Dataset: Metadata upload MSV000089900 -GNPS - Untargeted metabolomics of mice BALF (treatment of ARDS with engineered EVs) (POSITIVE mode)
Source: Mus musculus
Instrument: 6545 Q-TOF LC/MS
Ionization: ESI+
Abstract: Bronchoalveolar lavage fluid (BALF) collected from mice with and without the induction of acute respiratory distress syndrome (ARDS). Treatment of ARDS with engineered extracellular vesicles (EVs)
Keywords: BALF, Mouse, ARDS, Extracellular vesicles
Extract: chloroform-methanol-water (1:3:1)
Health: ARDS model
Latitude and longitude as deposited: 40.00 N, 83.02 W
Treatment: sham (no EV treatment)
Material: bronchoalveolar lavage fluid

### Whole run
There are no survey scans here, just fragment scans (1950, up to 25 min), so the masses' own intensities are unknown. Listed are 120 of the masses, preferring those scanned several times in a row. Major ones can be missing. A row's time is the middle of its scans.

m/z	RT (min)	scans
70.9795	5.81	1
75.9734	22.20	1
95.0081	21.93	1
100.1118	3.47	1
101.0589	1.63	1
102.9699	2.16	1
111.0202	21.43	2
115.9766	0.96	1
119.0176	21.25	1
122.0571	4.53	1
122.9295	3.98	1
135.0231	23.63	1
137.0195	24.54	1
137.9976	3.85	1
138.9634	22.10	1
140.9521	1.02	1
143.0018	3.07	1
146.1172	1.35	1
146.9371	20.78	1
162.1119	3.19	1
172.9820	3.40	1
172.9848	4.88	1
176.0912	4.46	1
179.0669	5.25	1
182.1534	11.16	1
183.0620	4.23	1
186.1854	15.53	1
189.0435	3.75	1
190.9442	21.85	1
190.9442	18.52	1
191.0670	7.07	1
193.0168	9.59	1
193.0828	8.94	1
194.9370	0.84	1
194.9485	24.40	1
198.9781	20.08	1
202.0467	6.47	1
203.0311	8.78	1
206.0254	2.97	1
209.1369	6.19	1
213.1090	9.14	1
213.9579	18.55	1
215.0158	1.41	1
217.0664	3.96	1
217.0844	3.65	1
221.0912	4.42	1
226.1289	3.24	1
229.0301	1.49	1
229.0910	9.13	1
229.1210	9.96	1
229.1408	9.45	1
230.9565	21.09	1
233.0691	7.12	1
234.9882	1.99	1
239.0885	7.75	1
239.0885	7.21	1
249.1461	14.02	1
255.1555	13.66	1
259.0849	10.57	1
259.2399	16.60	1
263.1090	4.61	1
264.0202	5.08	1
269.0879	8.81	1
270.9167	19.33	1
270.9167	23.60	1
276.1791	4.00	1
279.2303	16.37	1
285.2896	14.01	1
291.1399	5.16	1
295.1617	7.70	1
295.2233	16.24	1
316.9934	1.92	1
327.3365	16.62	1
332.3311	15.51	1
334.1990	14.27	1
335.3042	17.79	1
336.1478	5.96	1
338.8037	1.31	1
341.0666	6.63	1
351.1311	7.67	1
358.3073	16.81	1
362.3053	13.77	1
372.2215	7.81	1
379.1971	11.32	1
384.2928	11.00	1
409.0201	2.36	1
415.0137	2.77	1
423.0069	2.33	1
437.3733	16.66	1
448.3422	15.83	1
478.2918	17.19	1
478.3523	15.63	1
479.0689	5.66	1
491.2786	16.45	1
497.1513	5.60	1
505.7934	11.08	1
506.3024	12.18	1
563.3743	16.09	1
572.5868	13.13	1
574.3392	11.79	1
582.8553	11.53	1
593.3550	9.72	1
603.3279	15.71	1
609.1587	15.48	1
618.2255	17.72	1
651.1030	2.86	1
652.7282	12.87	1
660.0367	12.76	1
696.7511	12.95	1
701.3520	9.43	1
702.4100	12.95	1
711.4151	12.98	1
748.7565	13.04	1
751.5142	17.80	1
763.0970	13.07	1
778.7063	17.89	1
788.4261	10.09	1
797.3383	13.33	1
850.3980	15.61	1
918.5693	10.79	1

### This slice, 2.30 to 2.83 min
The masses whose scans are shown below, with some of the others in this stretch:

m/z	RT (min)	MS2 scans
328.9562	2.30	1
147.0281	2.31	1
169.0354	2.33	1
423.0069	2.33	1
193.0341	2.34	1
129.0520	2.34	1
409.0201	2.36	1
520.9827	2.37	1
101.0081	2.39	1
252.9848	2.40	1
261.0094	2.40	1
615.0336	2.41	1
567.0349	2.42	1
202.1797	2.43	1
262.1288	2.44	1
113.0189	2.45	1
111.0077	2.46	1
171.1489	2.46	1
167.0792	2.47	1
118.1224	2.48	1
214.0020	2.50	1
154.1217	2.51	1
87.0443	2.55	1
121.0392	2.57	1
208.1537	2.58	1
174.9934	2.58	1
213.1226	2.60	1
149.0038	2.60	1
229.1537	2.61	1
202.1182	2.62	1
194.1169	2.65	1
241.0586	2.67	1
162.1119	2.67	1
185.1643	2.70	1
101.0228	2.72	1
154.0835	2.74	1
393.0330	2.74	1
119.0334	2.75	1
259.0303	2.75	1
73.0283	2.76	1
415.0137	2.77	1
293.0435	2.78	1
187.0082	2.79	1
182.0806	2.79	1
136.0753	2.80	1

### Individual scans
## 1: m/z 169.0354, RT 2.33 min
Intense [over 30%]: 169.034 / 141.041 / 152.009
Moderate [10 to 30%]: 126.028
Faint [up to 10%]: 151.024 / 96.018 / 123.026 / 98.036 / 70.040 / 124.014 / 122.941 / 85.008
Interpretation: [M+H]+, C5H4N4O3, O=c1[nH]c(=O)[nH]c2[nH]c(=O)[nH]c12, Uric acid [level 2]. Compound class: Imidazopyrimidines.
Peaks:
96.018 C3H2N3O+ loss of C2H3NO2
98.036 C3H4N3O+ loss of C2HNO2
124.014 C4H2N3O2+ loss of CH3NO
126.028 C4H4N3O2+ loss of HNCO
141.041 C4H5N4O2+ loss of CO
151.024 C5H3N4O2+ loss of H2O
169.034 C5H5N4O3+ precursor

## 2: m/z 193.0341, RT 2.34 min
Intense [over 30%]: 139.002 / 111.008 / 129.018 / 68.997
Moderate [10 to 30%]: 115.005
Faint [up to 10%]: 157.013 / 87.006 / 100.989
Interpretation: Citric acid, C6H8O7, [M+H]+, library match (level 2). SMILES O=C(O)CC(O)(CC(=O)O)C(=O)O. (Carboxylic acids and derivatives).
Peaks:
68.997 C3HO2+
111.008 C5H3O3+
129.018 C5H5O4+ loss of CH2O2 + H2O
157.013 C6H5O5+ loss of 2 H2O

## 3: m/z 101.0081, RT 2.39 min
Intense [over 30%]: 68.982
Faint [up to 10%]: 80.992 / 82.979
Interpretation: Reads as inorganic or metal-containing ion. A better scan would help confirm this. Estimated probability 0.78.

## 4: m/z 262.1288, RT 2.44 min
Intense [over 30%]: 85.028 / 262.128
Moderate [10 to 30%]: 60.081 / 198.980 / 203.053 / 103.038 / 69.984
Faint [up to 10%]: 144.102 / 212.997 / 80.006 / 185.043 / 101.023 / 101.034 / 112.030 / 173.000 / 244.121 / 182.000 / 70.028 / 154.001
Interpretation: acylcarnitine; CAR 4:1;O2; C11H19NO6; [M+H]+. The places of the oxygens and of any double bond are not determined.
Peaks:
60.081 C3H10N+
85.028 C4H5O2+
103.038 C4H7O3+
144.102 C7H14NO2+
185.043 C8H9O5+
203.053 C8H11O6+ loss of C3H9N
262.128 C11H20NO6+ precursor

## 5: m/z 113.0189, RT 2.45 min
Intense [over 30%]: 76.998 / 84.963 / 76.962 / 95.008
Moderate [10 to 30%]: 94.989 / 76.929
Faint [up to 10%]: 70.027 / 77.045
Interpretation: Neutral losses: H2O to 95.008, 2 H2O to 76.998.

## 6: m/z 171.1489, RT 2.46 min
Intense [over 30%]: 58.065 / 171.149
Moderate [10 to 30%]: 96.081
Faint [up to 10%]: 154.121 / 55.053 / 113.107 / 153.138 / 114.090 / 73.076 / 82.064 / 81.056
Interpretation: Likely formula C9H18N2O ([M+H]+, ion C9H19N2O+). Estimated probability 0.97.
Peaks:
55.053 C4H7+
58.065 C3H8N+
73.076 C3H9N2+ loss of C6H10O
82.064 C5H8N+ loss of C4H11NO
96.081 C6H10N+ loss of C3H9NO
113.107 C6H13N2+ loss of C3H6O
114.090 C6H12NO+ loss of C3H7N
153.138 C9H17N2+ loss of H2O
154.121 C9H16NO+ loss of NH3
171.149 C9H19N2O+ precursor
Chance of each structure for C9H18N2O [M+H]+:
CC1(C)CC(=NO)CC(C)(C)N1 0.38
none of these 0.62

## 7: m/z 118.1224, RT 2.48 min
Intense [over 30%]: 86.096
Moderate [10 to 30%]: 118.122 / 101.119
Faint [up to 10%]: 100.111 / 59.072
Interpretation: Ion formula C6H16NO+; adduct and structure open. Estimated probability 1.00.
Peaks:
86.096 C5H12N+ loss of CH4O
100.111 C6H14N+ loss of H2O
118.122 C6H16NO+ precursor
Chance of each structure for C6H15NO [M+H]+:
N,N-diethylethanamine oxide, CC[N+]([O-])(CC)CC 0.11
none of these 0.89

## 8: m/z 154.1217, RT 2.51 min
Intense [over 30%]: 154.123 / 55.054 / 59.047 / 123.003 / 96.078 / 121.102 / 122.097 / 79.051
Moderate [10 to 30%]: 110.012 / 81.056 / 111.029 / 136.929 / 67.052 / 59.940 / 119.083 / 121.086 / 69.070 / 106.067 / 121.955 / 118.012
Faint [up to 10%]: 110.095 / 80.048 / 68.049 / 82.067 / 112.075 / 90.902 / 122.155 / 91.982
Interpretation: Appears at about the same time as scan 6, and together they fit one molecule, C9H18N2O, as [M+H]+ there and [M+H-NH3]+ here. The ion is then C9H16NO+.

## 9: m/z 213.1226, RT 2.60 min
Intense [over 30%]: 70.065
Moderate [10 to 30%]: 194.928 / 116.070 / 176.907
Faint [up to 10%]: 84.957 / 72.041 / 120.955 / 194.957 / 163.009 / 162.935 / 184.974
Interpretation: Likely formula C10H16N2O3 ([M+H]+, ion C10H17N2O3+). Estimated probability 0.98. Class: Carboxylic acids and derivatives.
Peaks:
70.065 C4H8N+
116.070 C5H10NO2+ loss of C5H7NO
Chance of each structure for C10H16N2O3 [M+H]+:
Pro-Pro, O=C(O)C1CCCN1C(=O)C1CCCN1 0.29
none of these 0.71

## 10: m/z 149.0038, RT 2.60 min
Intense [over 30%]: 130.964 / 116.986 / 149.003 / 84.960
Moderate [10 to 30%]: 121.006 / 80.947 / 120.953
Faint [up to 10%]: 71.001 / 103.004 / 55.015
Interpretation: Reads as inorganic or metal-containing ion. Estimated probability 0.80.

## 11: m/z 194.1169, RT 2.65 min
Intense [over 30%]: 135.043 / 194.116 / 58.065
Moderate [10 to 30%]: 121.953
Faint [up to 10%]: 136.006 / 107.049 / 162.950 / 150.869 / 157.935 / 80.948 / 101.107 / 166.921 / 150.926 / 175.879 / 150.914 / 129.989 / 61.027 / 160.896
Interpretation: Likely formula C11H15NO2 ([M+H]+, ion C11H16NO2+). A better scan would help confirm this. Estimated probability 0.83.
Peaks:
58.065 C3H8N+
107.049 C7H7O+ loss of C4H9NO
135.043 C8H7O2+ loss of C3H9N
194.116 C11H16NO2+ precursor
Chance of each structure for C11H15NO2 [M+H]+:
Butyl 4-aminobenzoate, CCCCOC(=O)c1ccc(N)cc1 0.16
1,3-Benzodioxolylbutanamine, CCC(N)Cc1ccc2c(c1)OCO2 0.04
none of these 0.80

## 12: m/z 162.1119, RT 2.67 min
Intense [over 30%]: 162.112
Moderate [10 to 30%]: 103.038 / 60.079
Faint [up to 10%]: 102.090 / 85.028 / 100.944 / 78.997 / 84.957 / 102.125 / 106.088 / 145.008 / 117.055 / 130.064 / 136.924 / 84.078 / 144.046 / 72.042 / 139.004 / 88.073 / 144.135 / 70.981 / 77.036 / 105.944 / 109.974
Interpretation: Ion formula C7H16NO3+; adduct and structure open.

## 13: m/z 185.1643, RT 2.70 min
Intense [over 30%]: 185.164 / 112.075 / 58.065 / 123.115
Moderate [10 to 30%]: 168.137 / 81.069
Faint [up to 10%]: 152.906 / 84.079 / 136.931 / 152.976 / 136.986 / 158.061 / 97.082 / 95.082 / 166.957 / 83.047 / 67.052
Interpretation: Ion formula C10H21N2O+; adduct and structure open. Estimated probability 1.00.
Peaks:
58.065 C3H8N+
81.069 C6H9+
112.075 C6H10NO+ loss of C4H11N
123.115 C9H15+ loss of CH6N2O
168.137 C10H18NO+ loss of NH3
185.164 C10H21N2O+ precursor

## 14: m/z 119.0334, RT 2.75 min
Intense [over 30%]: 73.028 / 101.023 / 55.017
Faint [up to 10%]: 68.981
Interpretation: Likely formula C4H6O4 ([M+H]+, ion C4H7O4+). Estimated probability 0.95.
Peaks:
55.017 C3H3O+ loss of CH2O2 + H2O
73.028 C3H5O2+ loss of CH2O2
101.023 C4H5O3+ loss of H2O
Chance of each structure for C4H6O4 [M+H]+:
Succinic acid, O=C(O)CCC(=O)O 0.34
none of these 0.66

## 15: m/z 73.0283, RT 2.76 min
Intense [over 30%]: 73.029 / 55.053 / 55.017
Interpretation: Ion formula probably C3H5O2+. Possibly formed in the source.

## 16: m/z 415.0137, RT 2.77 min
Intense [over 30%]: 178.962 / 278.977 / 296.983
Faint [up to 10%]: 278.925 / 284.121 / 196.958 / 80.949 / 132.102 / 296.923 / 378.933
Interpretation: Reads as inorganic or metal-containing ion. Estimated probability 0.80.

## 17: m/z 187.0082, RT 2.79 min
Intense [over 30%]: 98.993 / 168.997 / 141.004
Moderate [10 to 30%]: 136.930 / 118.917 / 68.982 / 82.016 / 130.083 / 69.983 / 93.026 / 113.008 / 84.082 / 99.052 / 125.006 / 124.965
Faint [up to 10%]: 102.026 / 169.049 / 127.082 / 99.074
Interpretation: Neutral losses: H2O to 168.997, C2H2O3 to 113.008.

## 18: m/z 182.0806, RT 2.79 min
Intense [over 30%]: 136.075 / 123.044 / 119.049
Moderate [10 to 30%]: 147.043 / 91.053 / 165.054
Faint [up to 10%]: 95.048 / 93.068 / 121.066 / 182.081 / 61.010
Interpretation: [M+H]+ of Tyrosine (C9H11NO3); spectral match. NC(Cc1ccc(O)cc1)C(=O)O. Compound class: Organic acids and derivatives / Carboxylic acids and derivatives.
Peaks:
91.053 C7H7+ loss of C2H5NO3
95.048 C6H7O+ loss of C3H5NO2
119.049 C8H7O+ loss of CH5NO2
123.044 C7H7O2+ loss of C2H5NO
136.075 C8H10NO+ loss of CH2O2
147.043 C9H7O2+ loss of H2O + NH3
165.054 C9H9O3+ loss of NH3
182.081 C9H12NO3+ precursor

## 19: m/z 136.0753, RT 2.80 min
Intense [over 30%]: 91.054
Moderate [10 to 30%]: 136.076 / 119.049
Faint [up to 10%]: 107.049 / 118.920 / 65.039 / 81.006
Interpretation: Ion formula C8H10NO+; adduct and structure open. Estimated probability 1.00. Class: Phenols. Possibly formed in the source.
Peaks:
65.039 C5H5+ loss of C3H5NO
91.054 C7H7+ loss of CH3NO
107.049 C7H7O+ loss of CH3N
119.049 C8H7O+ loss of NH3
136.076 C8H10NO+ precursor

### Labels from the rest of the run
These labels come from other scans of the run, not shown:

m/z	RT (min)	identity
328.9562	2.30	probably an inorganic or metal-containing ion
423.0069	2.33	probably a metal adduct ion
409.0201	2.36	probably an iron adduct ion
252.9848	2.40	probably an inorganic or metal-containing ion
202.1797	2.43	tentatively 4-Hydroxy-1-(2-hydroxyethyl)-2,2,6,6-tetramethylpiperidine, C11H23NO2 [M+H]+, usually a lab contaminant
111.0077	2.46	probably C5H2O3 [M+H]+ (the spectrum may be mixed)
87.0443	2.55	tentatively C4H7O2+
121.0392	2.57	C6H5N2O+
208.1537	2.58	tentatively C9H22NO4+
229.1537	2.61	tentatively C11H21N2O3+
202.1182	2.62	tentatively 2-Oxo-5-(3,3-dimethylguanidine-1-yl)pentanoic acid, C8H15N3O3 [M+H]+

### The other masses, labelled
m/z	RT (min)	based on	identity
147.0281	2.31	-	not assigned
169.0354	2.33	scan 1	putatively Uric acid, C5H4N4O3 [M+H]+
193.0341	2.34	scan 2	putatively Citric acid, C6H8O7 [M+H]+
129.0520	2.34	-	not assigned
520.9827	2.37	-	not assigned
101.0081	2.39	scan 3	probably an inorganic or metal-containing ion
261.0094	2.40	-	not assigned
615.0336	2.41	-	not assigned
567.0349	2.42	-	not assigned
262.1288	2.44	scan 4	CAR 4:1;O2, C11H19NO6 [M+H]+
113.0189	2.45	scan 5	not assigned
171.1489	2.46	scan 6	probably C9H18N2O [M+H]+
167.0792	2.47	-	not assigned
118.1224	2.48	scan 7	C6H16NO+
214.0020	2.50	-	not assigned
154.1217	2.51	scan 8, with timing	probably [M+H-NH3]+ of the molecule that gives 171.1489 (C9H18N2O)
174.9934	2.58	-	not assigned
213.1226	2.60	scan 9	probably C10H16N2O3 [M+H]+
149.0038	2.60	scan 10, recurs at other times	probably an inorganic or metal-containing ion (perhaps background, or a peak's tail)
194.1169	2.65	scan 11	probably C11H15NO2 [M+H]+
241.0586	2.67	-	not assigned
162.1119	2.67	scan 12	probably C7H16NO3+
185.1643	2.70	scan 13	C10H21N2O+
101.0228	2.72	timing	probably [M+H-H2O]+ of the molecule that gives 119.0334 (C4H6O4)
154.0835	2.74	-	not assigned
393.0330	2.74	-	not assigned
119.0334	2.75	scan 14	probably C4H6O4 [M+H]+
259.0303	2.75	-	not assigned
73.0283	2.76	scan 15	tentatively C3H5O2+
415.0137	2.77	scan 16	probably an inorganic or metal-containing ion
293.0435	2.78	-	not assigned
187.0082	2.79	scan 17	not assigned
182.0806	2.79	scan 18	putatively Tyrosine, C9H11NO3 [M+H]+
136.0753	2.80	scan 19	C8H10NO+

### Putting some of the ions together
- At 2.46 min, 2 masses probably come from one molecule, C9H18N2O: 171.1489 [M+H]+ and 154.1217 [M+H-NH3]+.
- At 2.75 min, 2 masses probably come from one molecule, C4H6O4: 119.0334 [M+H]+ and 101.0228 [M+H-H2O]+.